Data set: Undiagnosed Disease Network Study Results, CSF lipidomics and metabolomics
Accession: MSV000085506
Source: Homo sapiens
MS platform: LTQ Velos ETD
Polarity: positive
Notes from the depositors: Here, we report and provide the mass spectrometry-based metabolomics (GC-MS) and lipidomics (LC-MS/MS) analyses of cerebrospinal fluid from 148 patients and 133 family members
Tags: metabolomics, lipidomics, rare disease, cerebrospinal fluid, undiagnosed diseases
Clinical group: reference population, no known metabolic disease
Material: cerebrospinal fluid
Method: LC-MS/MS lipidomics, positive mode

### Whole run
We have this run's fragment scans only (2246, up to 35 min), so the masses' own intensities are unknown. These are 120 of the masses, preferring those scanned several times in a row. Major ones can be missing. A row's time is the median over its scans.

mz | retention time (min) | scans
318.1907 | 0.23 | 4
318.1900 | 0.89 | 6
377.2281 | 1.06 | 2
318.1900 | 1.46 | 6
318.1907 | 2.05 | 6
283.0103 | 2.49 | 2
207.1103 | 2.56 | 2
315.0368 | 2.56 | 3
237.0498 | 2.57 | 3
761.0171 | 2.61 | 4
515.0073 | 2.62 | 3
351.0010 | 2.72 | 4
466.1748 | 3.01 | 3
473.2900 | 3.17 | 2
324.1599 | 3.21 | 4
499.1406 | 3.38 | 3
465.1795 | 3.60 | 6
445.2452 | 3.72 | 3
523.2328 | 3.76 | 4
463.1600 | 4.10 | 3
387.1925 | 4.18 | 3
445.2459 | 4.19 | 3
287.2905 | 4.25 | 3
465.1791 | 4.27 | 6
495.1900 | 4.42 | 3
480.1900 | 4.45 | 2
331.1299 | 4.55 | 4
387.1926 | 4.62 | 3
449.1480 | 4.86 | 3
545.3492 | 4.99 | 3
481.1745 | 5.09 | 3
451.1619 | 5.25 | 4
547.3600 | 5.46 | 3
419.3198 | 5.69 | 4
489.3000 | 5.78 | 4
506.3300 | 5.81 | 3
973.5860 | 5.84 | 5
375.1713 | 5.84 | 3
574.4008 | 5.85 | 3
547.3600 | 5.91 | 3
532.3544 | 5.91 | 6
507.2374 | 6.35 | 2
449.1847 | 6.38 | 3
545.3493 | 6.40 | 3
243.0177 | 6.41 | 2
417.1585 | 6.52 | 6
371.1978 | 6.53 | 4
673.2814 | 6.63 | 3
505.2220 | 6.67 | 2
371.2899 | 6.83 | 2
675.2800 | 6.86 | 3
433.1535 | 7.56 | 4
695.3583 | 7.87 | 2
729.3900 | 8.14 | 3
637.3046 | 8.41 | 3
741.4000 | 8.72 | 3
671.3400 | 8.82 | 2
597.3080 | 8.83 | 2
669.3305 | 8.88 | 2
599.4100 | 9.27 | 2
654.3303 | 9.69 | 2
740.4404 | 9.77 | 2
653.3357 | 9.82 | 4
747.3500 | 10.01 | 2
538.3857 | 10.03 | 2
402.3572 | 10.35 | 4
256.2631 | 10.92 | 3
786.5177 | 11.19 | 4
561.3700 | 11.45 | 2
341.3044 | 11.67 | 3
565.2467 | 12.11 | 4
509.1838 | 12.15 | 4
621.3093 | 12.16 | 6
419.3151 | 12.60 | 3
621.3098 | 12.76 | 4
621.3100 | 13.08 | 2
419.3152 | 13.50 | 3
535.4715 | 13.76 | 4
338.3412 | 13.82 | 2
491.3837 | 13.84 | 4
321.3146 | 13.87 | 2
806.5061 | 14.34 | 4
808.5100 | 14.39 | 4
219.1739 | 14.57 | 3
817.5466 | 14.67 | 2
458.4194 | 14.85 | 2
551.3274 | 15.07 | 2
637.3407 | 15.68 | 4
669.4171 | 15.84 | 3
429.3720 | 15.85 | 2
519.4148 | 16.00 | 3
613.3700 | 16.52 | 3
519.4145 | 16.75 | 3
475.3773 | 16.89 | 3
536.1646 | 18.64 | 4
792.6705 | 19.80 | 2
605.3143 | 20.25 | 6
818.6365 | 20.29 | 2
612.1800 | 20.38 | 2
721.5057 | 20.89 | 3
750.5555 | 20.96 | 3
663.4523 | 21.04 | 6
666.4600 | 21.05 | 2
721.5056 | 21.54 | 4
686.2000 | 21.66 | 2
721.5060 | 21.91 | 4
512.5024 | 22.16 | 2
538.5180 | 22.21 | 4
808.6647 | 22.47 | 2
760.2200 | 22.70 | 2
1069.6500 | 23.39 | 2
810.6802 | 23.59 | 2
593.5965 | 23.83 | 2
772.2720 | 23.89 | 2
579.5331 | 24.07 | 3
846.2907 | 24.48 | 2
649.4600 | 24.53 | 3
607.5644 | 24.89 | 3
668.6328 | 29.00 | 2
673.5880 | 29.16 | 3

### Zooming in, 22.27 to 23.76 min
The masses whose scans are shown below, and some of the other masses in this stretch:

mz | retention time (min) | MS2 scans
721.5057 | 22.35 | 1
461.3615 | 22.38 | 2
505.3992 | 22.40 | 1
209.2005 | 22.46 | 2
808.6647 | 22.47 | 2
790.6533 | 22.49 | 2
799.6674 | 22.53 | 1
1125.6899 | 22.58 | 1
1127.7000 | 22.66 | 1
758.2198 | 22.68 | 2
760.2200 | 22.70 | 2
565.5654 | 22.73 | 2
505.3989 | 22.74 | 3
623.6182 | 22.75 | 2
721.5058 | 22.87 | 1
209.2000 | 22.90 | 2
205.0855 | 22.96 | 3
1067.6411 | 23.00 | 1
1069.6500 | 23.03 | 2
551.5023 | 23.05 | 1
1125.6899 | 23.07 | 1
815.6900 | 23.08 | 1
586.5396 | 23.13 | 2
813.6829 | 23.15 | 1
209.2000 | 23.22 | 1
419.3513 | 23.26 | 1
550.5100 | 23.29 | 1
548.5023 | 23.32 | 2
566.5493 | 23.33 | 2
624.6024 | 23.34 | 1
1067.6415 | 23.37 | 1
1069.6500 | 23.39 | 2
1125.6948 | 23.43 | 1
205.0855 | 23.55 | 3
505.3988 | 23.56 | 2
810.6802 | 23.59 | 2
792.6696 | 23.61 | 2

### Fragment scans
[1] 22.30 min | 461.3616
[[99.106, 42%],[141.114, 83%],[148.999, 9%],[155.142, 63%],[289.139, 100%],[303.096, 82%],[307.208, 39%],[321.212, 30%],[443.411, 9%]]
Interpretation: Ion formula probably C29H49O4+. This scan alone may not settle the call. Much of the strong signal is not assigned to this ion.

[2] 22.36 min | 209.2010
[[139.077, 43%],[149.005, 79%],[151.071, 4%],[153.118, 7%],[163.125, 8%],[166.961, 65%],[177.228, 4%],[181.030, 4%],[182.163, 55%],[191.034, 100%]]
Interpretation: The ion is C13H25N2+. This scan alone may not settle the call. Much of the strong signal is not assigned to this ion.

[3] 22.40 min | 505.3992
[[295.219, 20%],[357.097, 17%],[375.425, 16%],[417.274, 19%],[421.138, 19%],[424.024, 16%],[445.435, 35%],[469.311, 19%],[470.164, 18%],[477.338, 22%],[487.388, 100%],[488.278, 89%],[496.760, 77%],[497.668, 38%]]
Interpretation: Ion formula probably C30H53N2O4+.

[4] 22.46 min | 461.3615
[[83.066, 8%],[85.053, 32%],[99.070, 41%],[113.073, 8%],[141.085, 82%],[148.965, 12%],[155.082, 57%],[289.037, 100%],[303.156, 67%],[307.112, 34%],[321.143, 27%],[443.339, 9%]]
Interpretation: Ion formula probably C29H49O4+. This scan alone may not settle the call. Much of the strong signal is not assigned to this ion.

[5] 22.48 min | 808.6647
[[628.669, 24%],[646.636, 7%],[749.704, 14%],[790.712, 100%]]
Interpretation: Ion formula probably C48H90NO8+. This scan alone may not settle the call. Much of the strong signal is not assigned to this ion.

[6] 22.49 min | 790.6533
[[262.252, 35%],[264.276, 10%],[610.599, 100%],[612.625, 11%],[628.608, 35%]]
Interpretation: The ion is C48H88NO7+.

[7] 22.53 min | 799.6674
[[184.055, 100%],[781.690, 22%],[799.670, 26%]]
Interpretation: Ion formula probably C46H92N2O6P+. This scan alone may not settle the call. Much of the strong signal is not assigned to this ion.

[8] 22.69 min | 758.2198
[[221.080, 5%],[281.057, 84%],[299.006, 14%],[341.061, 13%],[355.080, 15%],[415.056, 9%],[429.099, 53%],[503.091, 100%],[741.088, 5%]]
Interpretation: Likely siloxane background ion. This scan alone may not settle the call.

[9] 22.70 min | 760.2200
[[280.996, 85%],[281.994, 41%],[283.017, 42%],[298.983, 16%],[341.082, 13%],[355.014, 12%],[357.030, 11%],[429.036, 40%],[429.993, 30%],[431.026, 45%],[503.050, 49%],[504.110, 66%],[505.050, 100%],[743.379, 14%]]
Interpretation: Likely siloxane background ion. This scan alone may not settle the call.

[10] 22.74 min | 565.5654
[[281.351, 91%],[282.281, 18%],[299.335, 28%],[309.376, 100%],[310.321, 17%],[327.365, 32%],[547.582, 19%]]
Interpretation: The ion is C36H73N2O2+. This scan alone may not settle the call. Much of the strong signal is not assigned to this ion.

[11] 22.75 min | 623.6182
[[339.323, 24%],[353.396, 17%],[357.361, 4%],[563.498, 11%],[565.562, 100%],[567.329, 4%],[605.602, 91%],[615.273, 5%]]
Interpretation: Likely inorganic or metal-containing ion.

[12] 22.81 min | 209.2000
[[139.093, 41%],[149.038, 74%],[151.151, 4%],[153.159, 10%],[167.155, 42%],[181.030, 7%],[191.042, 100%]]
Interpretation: Ion formula probably C13H25N2+. This scan alone may not settle the call. Much of the strong signal is not assigned to this ion.

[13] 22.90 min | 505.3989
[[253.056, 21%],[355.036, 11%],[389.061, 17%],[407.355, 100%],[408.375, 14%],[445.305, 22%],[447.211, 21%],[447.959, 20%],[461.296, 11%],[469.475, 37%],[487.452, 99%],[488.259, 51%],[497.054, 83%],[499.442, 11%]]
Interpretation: Ion formula probably C30H53N2O4+. This scan alone may not settle the call.

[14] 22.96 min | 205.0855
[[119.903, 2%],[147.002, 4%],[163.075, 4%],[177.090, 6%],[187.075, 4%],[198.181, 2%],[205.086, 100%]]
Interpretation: The ion is C12H13O3+.
Possible structures (probability):
7,8-dihydroxy-3,5,7-trimethyl-8H-isochromen-6-one, CC1=CC2=C(C)C(=O)C(C)(O)C(O)C2=CO1 as [M+H-H2O]+: 14%
6-acetyl-2,3,5,8-tetrahydronaphthalene-1,4-dione, CC(=O)C1=CCC2=C(C1)C(=O)CCC2=O as [M+H]+: 4%
1-(4-hydroxy-2,3-dimethyl-1-benzofuran-5-yl)ethanone, CC(=O)c1ccc2oc(C)c(C)c2c1O as [M+H]+: 3%
not listed: 79%
Peaks:
205.086: C12H13O3+ (precursor)
187.075: C12H11O2+
177.090: C11H13O2+
163.075: C10H11O2+

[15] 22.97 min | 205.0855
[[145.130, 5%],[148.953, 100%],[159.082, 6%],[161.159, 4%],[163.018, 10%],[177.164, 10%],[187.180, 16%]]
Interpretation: The ion is C12H13O3+. This scan alone may not settle the call. Much of the strong signal is not assigned to this ion.

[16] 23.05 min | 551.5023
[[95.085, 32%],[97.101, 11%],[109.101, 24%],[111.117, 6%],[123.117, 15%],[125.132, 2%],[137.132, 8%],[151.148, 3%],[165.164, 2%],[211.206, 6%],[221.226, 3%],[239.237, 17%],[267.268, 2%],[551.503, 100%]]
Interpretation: The ion is C35H67O4+. Likely class: Glycerolipids.
Peaks:
551.503: C35H67O4+ (precursor)
267.268: C18H35O+
239.237: C16H31O+
221.226: C16H29+
211.206: C14H27O+
165.164: C12H21+
151.148: C11H19+
137.132: C10H17+
125.132: C9H17+
123.117: C9H15+
111.117: C8H15+
109.101: C8H13+
97.101: C7H13+
95.085: C7H11+

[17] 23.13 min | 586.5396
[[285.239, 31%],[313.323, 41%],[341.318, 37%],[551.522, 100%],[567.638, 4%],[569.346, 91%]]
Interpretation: The ion is C35H72NO5+. This scan alone may not settle the call. Much of the strong signal is not assigned to this ion.

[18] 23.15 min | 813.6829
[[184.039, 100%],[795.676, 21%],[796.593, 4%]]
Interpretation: Probably SM 42:2;O2, C47H93N2O6P, as [M+H]+. This scan alone may not settle the call.
Peaks:
795.676: C47H92N2O5P+
184.039: C11H6NO2+

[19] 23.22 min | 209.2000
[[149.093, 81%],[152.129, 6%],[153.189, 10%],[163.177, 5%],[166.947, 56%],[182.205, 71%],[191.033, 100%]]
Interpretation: Ion formula probably C13H25N2+. This scan alone may not settle the call. Much of the strong signal is not assigned to this ion.

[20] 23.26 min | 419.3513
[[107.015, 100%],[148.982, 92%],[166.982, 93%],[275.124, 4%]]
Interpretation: Ion formula probably C27H47O3+. This scan alone may not settle the call. Much of the strong signal is not assigned to this ion.

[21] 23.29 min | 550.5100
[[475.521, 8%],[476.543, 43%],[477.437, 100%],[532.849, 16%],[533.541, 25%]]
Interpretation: Ion formula probably C35H66NO3+. The selected precursor is its M+2 isotope peak.

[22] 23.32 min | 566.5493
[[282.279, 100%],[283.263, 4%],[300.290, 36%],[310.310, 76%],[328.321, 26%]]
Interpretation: C36H72NO3+; most likely C36H71NO3 as [M+H]+. No structure assigned. Likely class: Fatty Acyls.
Possible structures for C36H71NO3 [M+H]+ (probability):
N-hexadecanoyl-N-(2-hydroxyethyl)octadecanamide, CCCCCCCCCCCCCCCCCC(=O)N(CCO)C(=O)CCCCCCCCCCCCCCC: 6%
CCCCCCCCCCCCCCCCCC(=O)NCCOC(=O)CCCCCCCCCCCCCCC (in silico): 3%
CCCCCCCCCCCCCCCCCC(=O)OCCNC(=O)CCCCCCCCCCCCCCC (in silico): 3%
not listed: 88%
Peaks:
328.321: C20H42NO2+
310.310: C20H40NO+
300.290: C18H38NO2+
283.263: C18H35O2+
282.279: C18H36NO+

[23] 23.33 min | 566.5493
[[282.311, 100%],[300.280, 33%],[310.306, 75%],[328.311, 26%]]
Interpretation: Ion formula probably C36H72NO3+. Much of the strong signal is not assigned to this ion.

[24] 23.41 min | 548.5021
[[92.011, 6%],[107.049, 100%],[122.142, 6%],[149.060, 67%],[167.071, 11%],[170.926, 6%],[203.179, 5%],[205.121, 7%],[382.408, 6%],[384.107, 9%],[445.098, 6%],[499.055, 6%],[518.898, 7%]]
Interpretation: Likely Irganox 1076, CCCCCCCCCCCCCCCCCCOC(=O)CCc1cc(C(C)(C)C)c(O)c(C(C)(C)C)c1 or a close isomer (C35H62O3, [M+NH4]+). Likely class: Fatty Acyls.
Possible structures for C35H62O3 [M+NH4]+ (probability):
Irganox 1076, CCCCCCCCCCCCCCCCCCOC(=O)CCc1cc(C(C)(C)C)c(O)c(C(C)(C)C)c1: 29%
hexacosyl 3-(4-hydroxyphenyl)propanoate, CCCCCCCCCCCCCCCCCCCCCCCCCCOC(=O)CCc1ccc(O)cc1: 23%
not listed: 48%
Peaks:
382.408: C25H52NO+
205.121: C13H17O2+
203.179: C15H23+
167.071: C9H11O3+
149.060: C9H9O2+
107.049: C7H7O+

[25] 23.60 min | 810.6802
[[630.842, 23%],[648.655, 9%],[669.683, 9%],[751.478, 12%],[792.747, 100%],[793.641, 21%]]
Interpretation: Ion formula probably C48H92NO8+. This scan alone may not settle the call. Much of the strong signal is not assigned to this ion.

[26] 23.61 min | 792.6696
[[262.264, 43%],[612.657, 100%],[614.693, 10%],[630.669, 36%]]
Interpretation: Probably HexCer 42:2;O2, C48H91NO8, as [M+H-H2O]+.

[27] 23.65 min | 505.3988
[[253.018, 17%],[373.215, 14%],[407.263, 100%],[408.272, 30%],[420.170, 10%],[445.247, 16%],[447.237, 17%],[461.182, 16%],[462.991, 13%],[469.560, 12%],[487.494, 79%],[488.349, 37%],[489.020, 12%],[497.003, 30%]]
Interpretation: Ion formula probably C30H53N2O4+. This scan alone may not settle the call. Much of the strong signal is not assigned to this ion.

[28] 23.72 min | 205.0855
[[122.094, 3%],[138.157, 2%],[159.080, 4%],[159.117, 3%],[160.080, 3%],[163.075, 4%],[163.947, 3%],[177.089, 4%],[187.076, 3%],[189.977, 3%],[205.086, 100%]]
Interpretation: The ion is C12H13O3+.

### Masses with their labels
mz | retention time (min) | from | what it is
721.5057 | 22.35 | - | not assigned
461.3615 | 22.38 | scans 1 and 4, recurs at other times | tentatively C29H49O4+ (the spectrum may be mixed) (perhaps background, or a peak's tail)
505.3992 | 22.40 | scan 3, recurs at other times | tentatively C30H53N2O4+ (perhaps background, or a peak's tail)
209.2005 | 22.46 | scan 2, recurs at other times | probably C13H25N2+ (the spectrum may be mixed) (perhaps background, or a peak's tail)
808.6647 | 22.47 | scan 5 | tentatively C48H90NO8+ (the spectrum may be mixed)
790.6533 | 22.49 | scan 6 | probably C48H88NO7+
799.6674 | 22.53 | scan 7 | tentatively C46H92N2O6P+ (the spectrum may be mixed)
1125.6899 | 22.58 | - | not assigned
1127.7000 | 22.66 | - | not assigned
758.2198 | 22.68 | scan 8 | probably a siloxane background ion
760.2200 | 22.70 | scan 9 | probably a siloxane background ion
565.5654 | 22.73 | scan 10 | probably C36H73N2O2+ (the spectrum may be mixed)
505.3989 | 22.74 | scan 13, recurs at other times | tentatively C30H53N2O4+ (perhaps background, or a peak's tail)
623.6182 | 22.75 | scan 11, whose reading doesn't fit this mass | not assigned
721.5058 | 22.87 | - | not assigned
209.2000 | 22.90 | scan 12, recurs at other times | tentatively C13H25N2+ (the spectrum may be mixed) (perhaps background, or a peak's tail)
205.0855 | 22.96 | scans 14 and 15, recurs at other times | C12H13O3+ (perhaps background, or a peak's tail)
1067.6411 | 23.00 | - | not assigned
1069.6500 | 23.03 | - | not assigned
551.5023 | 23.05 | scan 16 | C35H67O4+
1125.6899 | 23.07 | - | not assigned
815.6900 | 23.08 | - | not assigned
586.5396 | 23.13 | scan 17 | probably C35H72NO5+ (the spectrum may be mixed)
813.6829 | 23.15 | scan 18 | likely SM 42:2;O2, C47H93N2O6P [M+H]+
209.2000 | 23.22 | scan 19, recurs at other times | tentatively C13H25N2+ (the spectrum may be mixed) (perhaps background, or a peak's tail)
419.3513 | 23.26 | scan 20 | tentatively C27H47O3+ (the spectrum may be mixed)
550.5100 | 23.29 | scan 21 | perhaps an isotope peak of C35H66NO3+
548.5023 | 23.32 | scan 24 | likely Irganox 1076 or an isomer, C35H62O3 [M+NH4]+, usually a lab contaminant
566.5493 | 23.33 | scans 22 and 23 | probably C36H71NO3 [M+H]+
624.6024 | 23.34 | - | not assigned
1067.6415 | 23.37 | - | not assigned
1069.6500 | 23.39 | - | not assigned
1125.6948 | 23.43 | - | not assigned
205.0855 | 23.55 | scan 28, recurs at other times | probably C12H13O3+ (perhaps background, or a peak's tail)
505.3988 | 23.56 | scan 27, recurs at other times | tentatively C30H53N2O4+ (the spectrum may be mixed) (perhaps background, or a peak's tail)
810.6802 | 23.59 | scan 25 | tentatively C48H92NO8+ (the spectrum may be mixed)
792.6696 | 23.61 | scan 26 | likely HexCer 42:2;O2, C48H91NO8 [M+H-H2O]+